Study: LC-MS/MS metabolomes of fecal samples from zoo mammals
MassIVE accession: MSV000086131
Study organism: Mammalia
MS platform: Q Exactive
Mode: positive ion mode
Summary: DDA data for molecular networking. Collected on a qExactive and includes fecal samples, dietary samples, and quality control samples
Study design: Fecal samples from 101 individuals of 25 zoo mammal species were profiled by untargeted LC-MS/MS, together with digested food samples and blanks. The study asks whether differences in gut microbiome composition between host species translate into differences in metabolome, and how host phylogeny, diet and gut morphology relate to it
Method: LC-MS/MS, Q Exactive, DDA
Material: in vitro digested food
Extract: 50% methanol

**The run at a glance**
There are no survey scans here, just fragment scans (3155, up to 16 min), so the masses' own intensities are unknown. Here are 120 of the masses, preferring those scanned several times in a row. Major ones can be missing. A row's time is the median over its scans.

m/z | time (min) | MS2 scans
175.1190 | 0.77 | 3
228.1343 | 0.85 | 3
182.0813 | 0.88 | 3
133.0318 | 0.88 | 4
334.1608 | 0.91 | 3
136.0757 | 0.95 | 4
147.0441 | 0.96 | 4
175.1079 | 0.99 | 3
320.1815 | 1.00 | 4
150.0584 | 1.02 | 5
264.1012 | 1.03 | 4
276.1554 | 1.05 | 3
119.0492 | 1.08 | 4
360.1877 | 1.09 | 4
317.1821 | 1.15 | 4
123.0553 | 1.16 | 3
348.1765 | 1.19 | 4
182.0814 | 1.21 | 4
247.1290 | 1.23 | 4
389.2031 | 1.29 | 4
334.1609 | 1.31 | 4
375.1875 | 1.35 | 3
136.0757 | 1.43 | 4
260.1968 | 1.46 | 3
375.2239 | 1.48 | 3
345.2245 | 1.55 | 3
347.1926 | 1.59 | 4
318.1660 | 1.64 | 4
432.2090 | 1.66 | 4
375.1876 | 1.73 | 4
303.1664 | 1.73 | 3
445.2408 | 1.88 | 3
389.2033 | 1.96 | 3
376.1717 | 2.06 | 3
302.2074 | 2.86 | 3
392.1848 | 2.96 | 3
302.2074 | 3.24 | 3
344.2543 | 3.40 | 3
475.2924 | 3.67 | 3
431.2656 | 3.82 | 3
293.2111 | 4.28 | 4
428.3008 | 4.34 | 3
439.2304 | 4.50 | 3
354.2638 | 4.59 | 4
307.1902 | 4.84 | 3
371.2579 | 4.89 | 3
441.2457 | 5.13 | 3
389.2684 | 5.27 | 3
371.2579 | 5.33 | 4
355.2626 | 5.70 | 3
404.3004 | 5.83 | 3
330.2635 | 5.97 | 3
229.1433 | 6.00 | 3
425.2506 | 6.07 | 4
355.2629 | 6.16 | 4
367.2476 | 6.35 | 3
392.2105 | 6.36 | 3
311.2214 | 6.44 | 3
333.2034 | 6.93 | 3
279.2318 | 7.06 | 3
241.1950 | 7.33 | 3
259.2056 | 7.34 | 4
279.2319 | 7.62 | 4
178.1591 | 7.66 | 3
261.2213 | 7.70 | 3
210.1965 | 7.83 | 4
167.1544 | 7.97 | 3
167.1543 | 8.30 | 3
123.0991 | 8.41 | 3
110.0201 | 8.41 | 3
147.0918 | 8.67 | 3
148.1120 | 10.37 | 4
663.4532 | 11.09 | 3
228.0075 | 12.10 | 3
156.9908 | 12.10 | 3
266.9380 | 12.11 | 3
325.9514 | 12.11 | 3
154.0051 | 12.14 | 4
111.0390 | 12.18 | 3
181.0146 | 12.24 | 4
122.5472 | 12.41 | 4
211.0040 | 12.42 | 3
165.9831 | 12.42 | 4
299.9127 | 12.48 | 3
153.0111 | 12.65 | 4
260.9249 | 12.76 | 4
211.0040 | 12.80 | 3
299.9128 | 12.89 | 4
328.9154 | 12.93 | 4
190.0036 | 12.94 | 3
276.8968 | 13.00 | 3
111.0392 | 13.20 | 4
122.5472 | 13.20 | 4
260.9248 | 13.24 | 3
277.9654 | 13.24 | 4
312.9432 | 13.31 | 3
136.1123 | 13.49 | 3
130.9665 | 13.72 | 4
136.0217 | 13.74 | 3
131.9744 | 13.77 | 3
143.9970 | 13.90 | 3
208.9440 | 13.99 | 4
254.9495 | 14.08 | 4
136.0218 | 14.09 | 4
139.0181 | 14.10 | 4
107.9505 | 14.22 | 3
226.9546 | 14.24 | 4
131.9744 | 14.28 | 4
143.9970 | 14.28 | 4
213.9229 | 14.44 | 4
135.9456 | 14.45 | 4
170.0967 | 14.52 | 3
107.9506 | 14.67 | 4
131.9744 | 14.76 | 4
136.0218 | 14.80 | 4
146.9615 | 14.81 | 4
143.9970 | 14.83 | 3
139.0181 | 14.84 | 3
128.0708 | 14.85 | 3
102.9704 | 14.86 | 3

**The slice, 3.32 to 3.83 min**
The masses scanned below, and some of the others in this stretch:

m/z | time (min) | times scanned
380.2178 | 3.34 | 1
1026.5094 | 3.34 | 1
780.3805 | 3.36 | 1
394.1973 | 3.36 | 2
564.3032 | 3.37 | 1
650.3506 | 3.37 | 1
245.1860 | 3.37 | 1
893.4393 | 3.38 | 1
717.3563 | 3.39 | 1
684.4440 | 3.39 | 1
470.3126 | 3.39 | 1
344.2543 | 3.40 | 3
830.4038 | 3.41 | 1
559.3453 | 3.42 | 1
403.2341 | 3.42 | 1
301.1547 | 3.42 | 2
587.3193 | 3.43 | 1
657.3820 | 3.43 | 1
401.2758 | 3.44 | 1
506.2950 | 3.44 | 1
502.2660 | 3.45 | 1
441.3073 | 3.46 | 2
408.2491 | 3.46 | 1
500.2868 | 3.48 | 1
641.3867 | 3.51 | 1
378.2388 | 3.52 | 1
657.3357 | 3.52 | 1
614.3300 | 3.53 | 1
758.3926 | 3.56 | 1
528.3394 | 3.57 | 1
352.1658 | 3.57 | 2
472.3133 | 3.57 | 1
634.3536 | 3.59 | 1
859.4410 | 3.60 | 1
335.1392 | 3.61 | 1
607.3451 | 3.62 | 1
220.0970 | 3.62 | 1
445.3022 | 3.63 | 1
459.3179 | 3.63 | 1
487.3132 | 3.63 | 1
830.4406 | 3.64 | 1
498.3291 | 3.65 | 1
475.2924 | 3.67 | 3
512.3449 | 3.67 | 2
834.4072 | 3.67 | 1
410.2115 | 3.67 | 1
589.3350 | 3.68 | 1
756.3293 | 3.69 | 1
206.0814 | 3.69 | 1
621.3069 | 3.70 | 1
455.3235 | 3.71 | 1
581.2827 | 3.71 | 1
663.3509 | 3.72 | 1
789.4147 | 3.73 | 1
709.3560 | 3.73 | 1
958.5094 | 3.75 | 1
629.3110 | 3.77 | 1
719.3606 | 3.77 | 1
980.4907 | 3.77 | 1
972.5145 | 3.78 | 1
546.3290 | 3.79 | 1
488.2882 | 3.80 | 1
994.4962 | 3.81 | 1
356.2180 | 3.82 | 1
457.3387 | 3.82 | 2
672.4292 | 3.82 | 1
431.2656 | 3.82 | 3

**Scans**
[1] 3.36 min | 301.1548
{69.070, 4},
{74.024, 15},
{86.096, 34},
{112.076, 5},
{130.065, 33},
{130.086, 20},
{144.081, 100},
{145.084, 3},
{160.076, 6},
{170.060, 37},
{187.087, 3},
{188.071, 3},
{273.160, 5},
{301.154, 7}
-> Composition C17H21N2O3+; not identified further. Estimated probability 0.99.
Peaks:
- 69.070 = C5H9+
- 74.024 = C2H4NO2+
- 86.096 = C5H12N+
- 112.076 = C6H10NO+
- 130.065 = C9H8N+
- 130.086 = C6H12NO2+
- 144.081 = C10H10N+
- 160.076 = C10H10NO+
- 170.060 = C11H8NO+
- 273.160 = C16H21N2O2+
- 301.154 = precursor

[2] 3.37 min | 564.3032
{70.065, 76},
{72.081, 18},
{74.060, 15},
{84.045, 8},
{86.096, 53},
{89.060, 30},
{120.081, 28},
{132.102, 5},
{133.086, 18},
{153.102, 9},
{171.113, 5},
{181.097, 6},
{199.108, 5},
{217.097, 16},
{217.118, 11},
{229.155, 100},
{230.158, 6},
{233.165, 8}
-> Tentative composition C27H42N5O8+. Another ion of the same compound would help confirm this. Estimated probability 0.70.
Peaks:
- 70.065 = C4H8N+
- 72.081 = C4H10N+
- 74.060 = C3H8NO+
- 84.045 = C4H6NO+
- 86.096 = C5H12N+
- 120.081 = C8H10N+
- 132.102 = C6H14NO2+
- 153.102 = C8H13N2O+
- 171.113 = C8H15N2O2+
- 181.097 = C9H13N2O2+
- 199.108 = C9H15N2O3+
- 217.097 = C12H13N2O2+
- 217.118 = C9H17N2O4+
- 229.155 = C11H21N2O3+
- 233.165 = C14H21N2O+

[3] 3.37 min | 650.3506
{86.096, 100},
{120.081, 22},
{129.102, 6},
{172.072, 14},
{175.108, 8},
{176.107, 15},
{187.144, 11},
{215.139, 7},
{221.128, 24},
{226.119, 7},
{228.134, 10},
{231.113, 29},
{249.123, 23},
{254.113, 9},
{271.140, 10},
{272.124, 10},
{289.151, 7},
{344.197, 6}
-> Ion C30H48N7O9+, likely [M+H]+ of C30H47N7O9; structure open. Estimated probability 0.97. Likely class: Polypeptides.
Peaks:
- 86.096 = C5H12N+
- 120.081 = C8H10N+
- 129.102 = C6H13N2O+
- 172.072 = C6H10N3O3+
- 175.108 = C7H15N2O3+
- 176.107 = C11H14NO+
- 187.144 = C9H19N2O2+
- 215.139 = C10H19N2O3+
- 221.128 = C12H17N2O2+
- 226.119 = C10H16N3O3+
- 228.134 = C10H18N3O3+
- 231.113 = C13H15N2O2+
- 249.123 = C13H17N2O3+
- 254.113 = C11H16N3O4+
- 271.140 = C11H19N4O4+
- 272.124 = C11H18N3O5+
- 289.151 = C11H21N4O5+
- 344.197 = C19H26N3O3+
Candidates for C30H47N7O9 [M+H]+, with the chance of each:
- CCC(C)C(NC(=O)C(NC(=O)C(N)Cc1ccccc1)C(C)O)C(=O)NC(CC(N)=O)C(=O)NCC(=O)NC(C(=O)O)C(C)C (in silico), p=0.10
- not listed, p=0.90

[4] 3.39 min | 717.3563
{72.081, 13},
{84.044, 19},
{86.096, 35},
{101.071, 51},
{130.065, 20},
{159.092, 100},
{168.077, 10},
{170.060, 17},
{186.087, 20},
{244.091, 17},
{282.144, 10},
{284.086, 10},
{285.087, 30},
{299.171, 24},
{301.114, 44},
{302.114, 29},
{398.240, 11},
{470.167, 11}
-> Ion C33H49N8O10+, likely [M+H]+ of C33H48N8O10; structure open. Estimated probability 0.98. Likely class: Polypeptides.
Peaks:
- 72.081 = C4H10N+
- 84.044 = C4H6NO+
- 86.096 = C5H12N+
- 101.071 = C4H9N2O+
- 130.065 = C9H8N+
- 159.092 = C10H11N2+
- 168.077 = C7H10N3O2+
- 170.060 = C11H8NO+
- 186.087 = C7H12N3O3+
- 244.091 = C7H12N6O4+•
- 282.144 = C13H20N3O4+
- 285.087 = C15H13N2O4+
- 301.114 = C11H17N4O6+
- 398.240 = C18H32N5O5+
- 470.167 = C22H24N5O7+
Candidates for C33H48N8O10 [M+H]+, with the chance of each:
- CC(C)CC(NC(=O)CNC(=O)C(CCC(N)=O)NC(=O)C(CC(=O)O)NC(=O)C(N)Cc1c[nH]c2ccccc12)C(=O)NC(C(=O)O)C(C)C (in silico), p=0.12
- not listed, p=0.88

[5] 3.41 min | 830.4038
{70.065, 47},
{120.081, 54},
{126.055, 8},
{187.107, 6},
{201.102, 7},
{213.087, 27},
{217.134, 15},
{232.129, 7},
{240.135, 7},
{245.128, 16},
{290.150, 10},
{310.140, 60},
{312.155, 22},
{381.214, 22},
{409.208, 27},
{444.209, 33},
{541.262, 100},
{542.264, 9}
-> Small ions: 126.055 C6H8NO2+, 120.081 C8H10N+, 70.065 C4H8N+. Possible markers: 120.081 (phenylalanine immonium), 70.065 (proline immonium). No formula scored well. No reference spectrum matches.

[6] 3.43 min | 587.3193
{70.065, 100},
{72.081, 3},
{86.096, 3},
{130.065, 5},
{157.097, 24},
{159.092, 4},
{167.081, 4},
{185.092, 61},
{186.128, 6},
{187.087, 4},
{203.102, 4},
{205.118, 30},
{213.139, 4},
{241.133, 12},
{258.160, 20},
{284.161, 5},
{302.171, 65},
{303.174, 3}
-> Composition C29H43N6O7+; not identified further. Estimated probability 0.98. Likely class: Polypeptides.
Peaks:
- 70.065 = C4H8N+
- 130.065 = C9H8N+
- 157.097 = C7H13N2O2+
- 185.092 = C8H13N2O3+
- 186.128 = C13H16N+
- 187.087 = C11H11N2O+
- 203.102 = C8H15N2O4+
- 205.118 = C8H17N2O4+
- 241.133 = C15H17N2O+
- 258.160 = C15H20N3O+
- 284.161 = C13H22N3O4+
- 302.171 = C13H24N3O5+

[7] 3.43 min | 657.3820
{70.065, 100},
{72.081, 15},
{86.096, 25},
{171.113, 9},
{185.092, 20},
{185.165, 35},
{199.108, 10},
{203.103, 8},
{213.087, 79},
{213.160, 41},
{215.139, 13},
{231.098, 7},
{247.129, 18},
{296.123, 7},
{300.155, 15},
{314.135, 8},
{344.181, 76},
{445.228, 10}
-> Candidate ion formulas, none certain: C30H53N6O10+ 0.62. Top candidate: [M+H]+ of C30H52N6O10. Under C30H53N6O10+: fragment formulas: 445.228 C19H33N4O8+, 344.181 C15H26N3O6+, 314.135 C13H20N3O6+, 300.155 C13H22N3O5+, 247.129 C10H19N2O5+, 231.098 C9H15N2O5+, 215.139 C10H19N2O3+, 213.160 C11H21N2O2+, 213.087 C9H13N2O4+, 203.103 C8H15N2O4+, 199.108 C9H15N2O3+, 185.165 C10H21N2O+, 185.092 C8H13N2O3+, 171.113 C8H15N2O2+, 86.096 C5H12N+, 72.081 C4H10N+, 70.065 C4H8N+. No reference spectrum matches.

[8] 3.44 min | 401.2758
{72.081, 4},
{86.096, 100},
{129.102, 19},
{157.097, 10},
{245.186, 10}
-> Ion C19H37N4O5+, likely [M+H]+ of C19H36N4O5; structure open. Estimated probability 0.96. Likely class: Polypeptides.
Peaks:
- 86.096 = C5H12N+
- 129.102 = C6H13N2O+
- 157.097 = C7H13N2O2+
- 245.186 = C12H25N2O3+
Candidates for C19H36N4O5 [M+H]+, with the chance of each:
- CC(C)CC(NC(=O)C(CC(C)C)NC(=O)C(NC(=O)CN)C(C)C)C(=O)O (in silico), p=0.09
- CCC(C)C(NC(=O)C(NC(=O)CN)C(C)C)C(=O)NC(CC(C)C)C(=O)O (in silico), p=0.03
- not listed, p=0.88

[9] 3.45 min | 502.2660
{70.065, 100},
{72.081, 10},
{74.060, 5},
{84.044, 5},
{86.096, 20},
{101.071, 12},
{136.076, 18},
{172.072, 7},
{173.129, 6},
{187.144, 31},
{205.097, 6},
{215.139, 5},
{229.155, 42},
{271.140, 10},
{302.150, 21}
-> Tentative composition C25H36N5O6+. Estimated probability 0.78.
Peaks:
- 70.065 = C4H8N+
- 72.081 = C4H10N+
- 74.060 = C3H8NO+
- 84.044 = C4H6NO+
- 86.096 = C5H12N+
- 101.071 = C4H9N2O+
- 136.076 = C8H10NO+
- 172.072 = C6H10N3O3+
- 173.129 = C8H17N2O2+
- 187.144 = C9H19N2O2+
- 205.097 = C11H13N2O2+
- 215.139 = C10H19N2O3+
- 229.155 = C11H21N2O3+
- 271.140 = C11H19N4O4+
- 302.150 = C16H20N3O3+

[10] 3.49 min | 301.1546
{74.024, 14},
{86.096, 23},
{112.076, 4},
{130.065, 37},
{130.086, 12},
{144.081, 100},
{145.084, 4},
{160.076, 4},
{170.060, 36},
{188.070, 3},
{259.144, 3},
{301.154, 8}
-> Composition C17H21N2O3+; not identified further. Estimated probability 0.99.
Peaks:
- 74.024 = C2H4NO2+
- 86.096 = C5H12N+
- 112.076 = C6H10NO+
- 130.065 = C9H8N+
- 130.086 = C6H12NO2+
- 144.081 = C10H10N+
- 160.076 = C10H10NO+
- 170.060 = C11H8NO+
- 301.154 = precursor

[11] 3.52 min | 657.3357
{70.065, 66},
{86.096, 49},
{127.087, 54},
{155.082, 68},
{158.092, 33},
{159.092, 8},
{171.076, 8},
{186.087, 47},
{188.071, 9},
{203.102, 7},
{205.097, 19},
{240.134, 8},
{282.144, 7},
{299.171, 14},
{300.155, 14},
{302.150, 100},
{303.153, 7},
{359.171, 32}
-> Small ions: 171.076 C7H11N2O3+, 159.092 C10H11N2+, 158.092 C6H12N3O2+, 155.082 C7H11N2O2+, 127.087 C6H11N2O+, 86.096 C5H12N+, 70.065 C4H8N+. Possible markers: 86.096 (leucine or isoleucine immonium), 70.065 (proline immonium). No formula scored well. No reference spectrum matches.

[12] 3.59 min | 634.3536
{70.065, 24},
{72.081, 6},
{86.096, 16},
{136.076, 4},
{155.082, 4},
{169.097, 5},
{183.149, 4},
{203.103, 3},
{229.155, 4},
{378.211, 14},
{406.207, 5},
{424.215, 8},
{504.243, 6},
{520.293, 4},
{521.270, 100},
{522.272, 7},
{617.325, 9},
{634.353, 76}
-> Small ions: 86.096 C5H12N+, 72.081 C4H10N+, 70.065 C4H8N+. Possible markers: 86.096 (leucine or isoleucine immonium), 70.065 (proline immonium). No formula scored well. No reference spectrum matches.

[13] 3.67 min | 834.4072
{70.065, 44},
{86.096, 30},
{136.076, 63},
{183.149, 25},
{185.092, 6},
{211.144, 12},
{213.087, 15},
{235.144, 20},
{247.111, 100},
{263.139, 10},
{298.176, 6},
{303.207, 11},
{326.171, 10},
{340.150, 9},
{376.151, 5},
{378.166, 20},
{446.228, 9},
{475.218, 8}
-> Small ions: 136.076 C8H10NO+, 86.096 C5H12N+, 70.065 C4H8N+. Possible markers: 136.076 (tyrosine immonium), 86.096 (leucine or isoleucine immonium), 70.065 (proline immonium). No formula scored well. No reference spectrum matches.

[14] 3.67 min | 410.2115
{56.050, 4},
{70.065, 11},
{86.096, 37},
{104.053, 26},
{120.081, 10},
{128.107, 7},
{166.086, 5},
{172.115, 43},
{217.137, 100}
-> Ion C20H32N3O4S+, likely [M+H]+ of C20H31N3O4S; structure open. Estimated probability 0.99. Likely class: Polypeptides.
Peaks:
- 56.050 = C3H6N+
- 70.065 = C4H8N+
- 86.096 = C5H12N+
- 104.053 = C4H10NS+
- 120.081 = C8H10N+
- 128.107 = C7H14NO+
- 166.086 = C9H12NO2+
- 172.115 = C9H18NS+
- 217.137 = C10H21N2OS+
Candidates for C20H31N3O4S [M+H]+, with the chance of each:
- Met-Ile-Phe, CCC(C)C(NC(=O)C(N)CCSC)C(=O)NC(Cc1ccccc1)C(=O)O, p=0.45
- Met-Leu-Phe acetate salt, CSCCC(N)C(=O)NC(CC(C)C)C(=O)NC(Cc1ccccc1)C(=O)O, p=0.20
- not listed, p=0.35

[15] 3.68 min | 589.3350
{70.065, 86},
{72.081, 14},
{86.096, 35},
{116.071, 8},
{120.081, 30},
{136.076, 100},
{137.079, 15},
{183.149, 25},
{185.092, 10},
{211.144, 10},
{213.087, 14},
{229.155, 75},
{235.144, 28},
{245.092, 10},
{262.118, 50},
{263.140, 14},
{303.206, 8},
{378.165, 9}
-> Composition C29H45N6O7+; not identified further. Another ion of the same compound would help confirm this. Estimated probability 0.92.
Peaks:
- 70.065 = C4H8N+
- 72.081 = C4H10N+
- 86.096 = C5H12N+
- 116.071 = C5H10NO2+
- 120.081 = C8H10N+
- 136.076 = C8H10NO+
- 183.149 = C10H19N2O+
- 185.092 = C8H13N2O3+
- 211.144 = C11H19N2O2+
- 213.087 = C9H13N2O4+
- 229.155 = C11H21N2O3+
- 235.144 = C13H19N2O2+
- 245.092 = C13H13N2O3+
- 262.118 = C13H16N3O3+
- 303.206 = C18H27N2O2+
- 378.165 = C18H24N3O6+

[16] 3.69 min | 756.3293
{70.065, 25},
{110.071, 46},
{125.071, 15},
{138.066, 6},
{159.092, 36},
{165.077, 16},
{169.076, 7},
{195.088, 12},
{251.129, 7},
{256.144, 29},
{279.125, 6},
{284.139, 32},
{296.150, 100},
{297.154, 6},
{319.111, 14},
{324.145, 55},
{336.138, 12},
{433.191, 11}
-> Ion C38H46N9O6S+, likely [M+H]+ of C38H45N9O6S; structure open. Estimated probability 0.99. Likely class: Polypeptides.
Peaks:
- 70.065 = C4H8N+
- 110.071 = C5H8N3+
- 125.071 = C6H9N2O+
- 138.066 = C6H8N3O+
- 159.092 = C10H11N2+
- 165.077 = C7H9N4O+
- 195.088 = C8H11N4O2+
- 279.125 = C16H15N4O+
Candidates for C38H45N9O6S [M+H]+, with the chance of each:
- CSCCC(NC(=O)C(Cc1c[nH]c2ccccc12)NC(=O)C1CCCN1C(=O)C(Cc1c[nH]c2ccccc12)NC(=O)C(N)Cc1cnc[nH]1)C(=O)O (in silico), p=0.13
- CSCCC(NC(=O)C(Cc1c[nH]c2ccccc12)NC(=O)C1CCCN1C(=O)C(Cc1cnc[nH]1)NC(=O)C(N)Cc1c[nH]c2ccccc12)C(=O)O (in silico), p=0.05
- not listed, p=0.82

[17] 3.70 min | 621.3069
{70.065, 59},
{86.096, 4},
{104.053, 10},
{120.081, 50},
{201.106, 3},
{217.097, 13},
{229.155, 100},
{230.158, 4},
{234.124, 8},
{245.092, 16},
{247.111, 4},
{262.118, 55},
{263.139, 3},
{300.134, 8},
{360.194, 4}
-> Ion C29H45N6O7S+, likely [M+H]+ of C29H44N6O7S; structure open. Estimated probability 0.99.
Peaks:
- 70.065 = C4H8N+
- 86.096 = C5H12N+
- 104.053 = C4H10NS+
- 120.081 = C8H10N+
- 217.097 = C12H13N2O2+
- 229.155 = C11H21N2O3+
- 234.124 = C12H16N3O2+
- 262.118 = C13H16N3O3+
- 360.194 = C16H30N3O4S+
Candidates for C29H44N6O7S [M+H]+, with the chance of each:
- CSCCC(NC(=O)C(CC(N)=O)NC(=O)C(N)Cc1ccccc1)C(=O)N1CCCC1C(=O)NC(CC(C)C)C(=O)O (in silico), p=0.07
- CCC(C)C(NC(=O)C1CCCN1C(=O)C(CCSC)NC(=O)C(CC(N)=O)NC(=O)C(N)Cc1ccccc1)C(=O)O (in silico), p=0.03
- not listed, p=0.90

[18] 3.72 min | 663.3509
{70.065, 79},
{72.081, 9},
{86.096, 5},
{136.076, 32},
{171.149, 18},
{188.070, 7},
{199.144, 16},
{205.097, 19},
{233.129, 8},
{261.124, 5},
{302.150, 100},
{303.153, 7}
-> Composition C35H47N6O7+; not identified further. Estimated probability 1.00. Likely class: Polypeptides.
Peaks:
- 70.065 = C4H8N+
- 72.081 = C4H10N+
- 86.096 = C5H12N+
- 136.076 = C8H10NO+
- 171.149 = C9H19N2O+
- 188.070 = C11H10NO2+
- 199.144 = C10H19N2O2+
- 205.097 = C11H13N2O2+
- 233.129 = C13H17N2O2+
- 261.124 = C14H17N2O3+
- 302.150 = C16H20N3O3+

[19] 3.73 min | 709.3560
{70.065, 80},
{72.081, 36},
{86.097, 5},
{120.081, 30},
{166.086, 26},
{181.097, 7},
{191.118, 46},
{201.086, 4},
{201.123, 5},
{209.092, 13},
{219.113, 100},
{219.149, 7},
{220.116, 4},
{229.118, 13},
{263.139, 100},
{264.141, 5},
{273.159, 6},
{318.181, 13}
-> Composition C36H49N6O9+; not identified further. Estimated probability 0.99. Likely class: Carboxylic acids and derivatives.
Peaks:
- 70.065 = C4H8N+
- 72.081 = C4H10N+
- 86.097 = C5H12N+
- 120.081 = C8H10N+
- 166.086 = C9H12NO2+
- 181.097 = C9H13N2O2+
- 191.118 = C11H15N2O+
- 201.123 = C9H17N2O3+
- 209.092 = C10H13N2O3+
- 219.113 = C12H15N2O2+
- 219.149 = C13H19N2O+
- 229.118 = C10H17N2O4+
- 263.139 = C14H19N2O3+
- 273.159 = C16H21N2O2+
- 318.181 = C17H24N3O3+

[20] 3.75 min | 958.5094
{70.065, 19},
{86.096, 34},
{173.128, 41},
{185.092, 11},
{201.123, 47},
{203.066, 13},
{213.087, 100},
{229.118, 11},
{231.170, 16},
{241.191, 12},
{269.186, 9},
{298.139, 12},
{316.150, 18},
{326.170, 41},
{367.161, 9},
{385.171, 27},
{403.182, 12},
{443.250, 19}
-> Tentative composition C42H72N9O16+. Estimated probability 0.78.
Peaks:
- 70.065 = C4H8N+
- 86.096 = C5H12N+
- 173.128 = C8H17N2O2+
- 185.092 = C8H13N2O3+
- 201.123 = C9H17N2O3+
- 203.066 = C7H11N2O5+
- 213.087 = C9H13N2O4+
- 229.118 = C10H17N2O4+
- 231.170 = C11H23N2O3+
- 241.191 = C13H25N2O2+
- 269.186 = C14H25N2O3+
- 298.139 = C13H20N3O5+
- 316.150 = C13H22N3O6+
- 326.170 = C15H24N3O5+

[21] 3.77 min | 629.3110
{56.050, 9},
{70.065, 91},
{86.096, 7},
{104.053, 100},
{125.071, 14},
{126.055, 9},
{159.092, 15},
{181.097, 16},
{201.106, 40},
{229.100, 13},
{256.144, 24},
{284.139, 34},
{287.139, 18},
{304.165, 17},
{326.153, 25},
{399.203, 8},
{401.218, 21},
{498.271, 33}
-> Ion C31H45N6O6S+, likely [M+H]+ of C31H44N6O6S; structure open. Estimated probability 1.00. Likely class: Polypeptides.
Peaks:
- 56.050 = C3H6N+
- 70.065 = C4H8N+
- 86.096 = C5H12N+
- 104.053 = C4H10NS+
- 125.071 = C6H9N2O+
- 126.055 = C6H8NO2+
- 159.092 = C10H11N2+
- 181.097 = C9H13N2O2+
- 201.106 = C9H17N2OS+
- 304.165 = C16H22N3O3+
- 498.271 = C26H36N5O5+
Candidates for C31H44N6O6S [M+H]+, with the chance of each:
- CSCCC(N)C(=O)N1CCCC1C(=O)N1CCCC1C(=O)NC(Cc1c[nH]c2ccccc12)C(=O)NC(C(=O)O)C(C)C (in silico), p=0.22
- not listed, p=0.78

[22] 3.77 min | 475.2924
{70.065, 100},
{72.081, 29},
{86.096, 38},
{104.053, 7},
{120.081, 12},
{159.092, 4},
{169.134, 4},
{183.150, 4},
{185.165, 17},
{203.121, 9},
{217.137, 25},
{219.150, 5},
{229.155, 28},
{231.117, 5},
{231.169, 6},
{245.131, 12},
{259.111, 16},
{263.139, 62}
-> Ion C25H39N4O5+, likely [M+H]+ of C25H38N4O5; structure open. A better scan would help confirm this. Estimated probability 0.82.
Peaks:
- 70.065 = C4H8N+
- 72.081 = C4H10N+
- 86.096 = C5H12N+
- 120.081 = C8H10N+
- 159.092 = C10H11N2+
- 169.134 = C9H17N2O+
- 183.150 = C10H19N2O+
- 185.165 = C10H21N2O+
- 219.150 = C13H19N2O+
- 229.155 = C11H21N2O3+
- 231.117 = C18H15+
- 259.111 = C17H13N3+•
- 263.139 = C14H19N2O3+
Candidates for C25H38N4O5 [M+H]+, with the chance of each:
- CCC(C)C(NC(=O)C1CCCN1C(=O)C(Cc1ccccc1)NC(=O)C(N)C(C)C)C(=O)O (in silico), p=0.11
- CC(C)CC(NC(=O)C1CCCN1C(=O)C(Cc1ccccc1)NC(=O)C(N)C(C)C)C(=O)O (in silico), p=0.04
- not listed, p=0.85

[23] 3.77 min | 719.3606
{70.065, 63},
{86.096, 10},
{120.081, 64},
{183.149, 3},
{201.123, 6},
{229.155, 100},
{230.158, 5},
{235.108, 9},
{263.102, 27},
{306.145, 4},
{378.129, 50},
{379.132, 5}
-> Small ions: 120.081 C8H10N+, 86.096 C5H12N+, 70.065 C4H8N+. Possible markers: 120.081 (phenylalanine immonium), 70.065 (proline immonium). No formula scored well. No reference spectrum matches.

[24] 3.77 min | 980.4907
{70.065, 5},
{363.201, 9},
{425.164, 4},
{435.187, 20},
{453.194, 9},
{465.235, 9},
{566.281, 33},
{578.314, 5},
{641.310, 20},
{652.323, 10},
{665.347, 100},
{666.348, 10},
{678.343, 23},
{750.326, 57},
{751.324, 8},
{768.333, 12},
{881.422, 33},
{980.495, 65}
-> Tentative composition C42H71N9NaO16+. Estimated probability 0.61.
Peaks:
- 70.065 = C4H8N+
- 980.495 = precursor

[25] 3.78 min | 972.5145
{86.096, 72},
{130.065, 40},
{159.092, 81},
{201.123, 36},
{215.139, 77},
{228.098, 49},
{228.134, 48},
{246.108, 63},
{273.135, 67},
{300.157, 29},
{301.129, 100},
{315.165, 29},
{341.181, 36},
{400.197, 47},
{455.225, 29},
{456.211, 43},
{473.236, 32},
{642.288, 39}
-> Tentative composition C45H70N11O13+. Estimated probability 0.59.
Peaks:
- 86.096 = C5H12N+
- 130.065 = C9H8N+
- 159.092 = C10H11N2+
- 201.123 = C9H17N2O3+
- 215.139 = C10H19N2O3+
- 228.098 = C9H14N3O4+
- 228.134 = C10H18N3O3+
- 246.108 = C9H16N3O5+
- 273.135 = C14H17N4O2+
- 300.157 = C14H18N7O+
- 456.211 = C20H26N9O4+

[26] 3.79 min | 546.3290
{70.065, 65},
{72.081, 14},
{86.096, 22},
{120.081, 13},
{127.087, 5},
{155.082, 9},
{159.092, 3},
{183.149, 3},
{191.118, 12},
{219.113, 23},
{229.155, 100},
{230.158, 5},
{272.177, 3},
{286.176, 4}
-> Composition C28H44N5O6+; not identified further. Estimated probability 0.99. Likely class: Polypeptides.
Peaks:
- 70.065 = C4H8N+
- 72.081 = C4H10N+
- 86.096 = C5H12N+
- 120.081 = C8H10N+
- 127.087 = C6H11N2O+
- 155.082 = C7H11N2O2+
- 191.118 = C11H15N2O+
- 219.113 = C12H15N2O2+
- 229.155 = C11H21N2O3+

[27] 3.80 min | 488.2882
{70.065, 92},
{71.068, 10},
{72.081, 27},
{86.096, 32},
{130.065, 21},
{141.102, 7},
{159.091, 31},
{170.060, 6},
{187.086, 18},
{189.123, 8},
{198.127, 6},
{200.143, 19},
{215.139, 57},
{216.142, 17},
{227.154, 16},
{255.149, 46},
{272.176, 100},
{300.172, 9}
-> Tentative composition C25H38N5O5+. A better scan would help confirm this. Estimated probability 0.70.
Peaks:
- 70.065 = C4H8N+
- 72.081 = C4H10N+
- 86.096 = C5H12N+
- 130.065 = C9H8N+
- 141.102 = C7H13N2O+
- 159.091 = C10H11N2+
- 170.060 = C11H8NO+
- 187.086 = C11H11N2O+
- 189.123 = C8H17N2O3+
- 198.127 = C14H16N+
- 200.143 = C14H18N+
- 215.139 = C10H19N2O3+
- 227.154 = C15H19N2+
- 255.149 = C16H19N2O+
- 272.176 = C16H22N3O+

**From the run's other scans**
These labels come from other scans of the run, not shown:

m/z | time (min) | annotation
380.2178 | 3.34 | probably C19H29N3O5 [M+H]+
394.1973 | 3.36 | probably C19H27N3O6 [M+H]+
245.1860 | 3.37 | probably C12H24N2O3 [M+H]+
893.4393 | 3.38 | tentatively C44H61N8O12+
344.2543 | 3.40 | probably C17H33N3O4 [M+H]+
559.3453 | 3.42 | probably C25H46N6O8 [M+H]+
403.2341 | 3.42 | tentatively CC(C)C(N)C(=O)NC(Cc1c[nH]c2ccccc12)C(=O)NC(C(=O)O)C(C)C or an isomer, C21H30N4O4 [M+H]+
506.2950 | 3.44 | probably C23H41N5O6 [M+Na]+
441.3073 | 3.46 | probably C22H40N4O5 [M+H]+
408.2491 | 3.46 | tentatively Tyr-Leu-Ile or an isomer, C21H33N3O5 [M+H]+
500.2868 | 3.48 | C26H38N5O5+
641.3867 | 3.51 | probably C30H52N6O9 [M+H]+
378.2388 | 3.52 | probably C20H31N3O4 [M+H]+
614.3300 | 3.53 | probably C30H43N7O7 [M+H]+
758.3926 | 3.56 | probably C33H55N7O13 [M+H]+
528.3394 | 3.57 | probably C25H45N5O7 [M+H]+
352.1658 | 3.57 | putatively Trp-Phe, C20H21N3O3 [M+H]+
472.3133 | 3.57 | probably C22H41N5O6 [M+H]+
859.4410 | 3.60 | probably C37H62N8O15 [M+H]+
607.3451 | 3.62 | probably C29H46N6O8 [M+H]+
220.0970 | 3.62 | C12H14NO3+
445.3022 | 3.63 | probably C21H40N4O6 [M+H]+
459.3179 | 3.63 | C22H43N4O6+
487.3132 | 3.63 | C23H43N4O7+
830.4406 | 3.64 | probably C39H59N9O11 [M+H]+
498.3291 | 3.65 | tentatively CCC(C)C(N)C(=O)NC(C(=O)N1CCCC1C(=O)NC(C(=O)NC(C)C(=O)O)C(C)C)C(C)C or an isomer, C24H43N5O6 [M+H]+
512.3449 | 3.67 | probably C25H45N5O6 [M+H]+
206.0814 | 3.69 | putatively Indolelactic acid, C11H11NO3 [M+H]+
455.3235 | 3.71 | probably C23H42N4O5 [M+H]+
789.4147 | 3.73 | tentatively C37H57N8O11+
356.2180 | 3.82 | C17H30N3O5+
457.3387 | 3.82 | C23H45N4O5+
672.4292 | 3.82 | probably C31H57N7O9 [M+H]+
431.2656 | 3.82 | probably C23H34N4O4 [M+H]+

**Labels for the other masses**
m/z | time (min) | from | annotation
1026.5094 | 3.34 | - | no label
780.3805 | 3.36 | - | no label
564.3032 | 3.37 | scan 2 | tentatively C27H42N5O8+
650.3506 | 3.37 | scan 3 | probably C30H47N7O9 [M+H]+
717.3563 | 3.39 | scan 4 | probably C33H48N8O10 [M+H]+
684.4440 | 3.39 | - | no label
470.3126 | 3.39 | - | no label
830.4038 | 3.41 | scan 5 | no label
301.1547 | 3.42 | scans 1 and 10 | C17H21N2O3+
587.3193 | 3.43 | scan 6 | C29H43N6O7+
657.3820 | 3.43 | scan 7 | no label
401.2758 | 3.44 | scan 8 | probably C19H36N4O5 [M+H]+
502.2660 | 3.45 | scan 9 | tentatively C25H36N5O6+
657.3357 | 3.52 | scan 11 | no label
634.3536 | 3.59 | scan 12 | no label
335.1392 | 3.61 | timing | probably [M+H-NH3]+ of the molecule that gives 352.1658 (putatively Trp-Phe)
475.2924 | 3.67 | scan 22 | probably C25H38N4O5 [M+H]+
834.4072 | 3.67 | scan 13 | no label
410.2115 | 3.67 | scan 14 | probably C20H31N3O4S [M+H]+
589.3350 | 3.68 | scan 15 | probably C29H45N6O7+
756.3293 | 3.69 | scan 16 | probably C38H45N9O6S [M+H]+
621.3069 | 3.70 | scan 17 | probably C29H44N6O7S [M+H]+
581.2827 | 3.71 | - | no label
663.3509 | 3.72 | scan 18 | C35H47N6O7+
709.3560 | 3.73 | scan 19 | C36H49N6O9+
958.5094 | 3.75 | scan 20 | tentatively C42H72N9O16+
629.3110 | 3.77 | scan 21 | probably C31H44N6O6S [M+H]+
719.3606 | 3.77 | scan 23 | no label
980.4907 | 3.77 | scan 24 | tentatively C42H71N9NaO16+
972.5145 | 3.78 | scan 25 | tentatively C45H70N11O13+
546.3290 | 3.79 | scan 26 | C28H44N5O6+
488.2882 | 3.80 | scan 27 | tentatively C25H38N5O5+
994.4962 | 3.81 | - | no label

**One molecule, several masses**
- At 3.57 min, 2 masses probably come from one molecule, putatively Trp-Phe (C20H21N3O3): 352.1658 [M+H]+ and 335.1392 [M+H-NH3]+.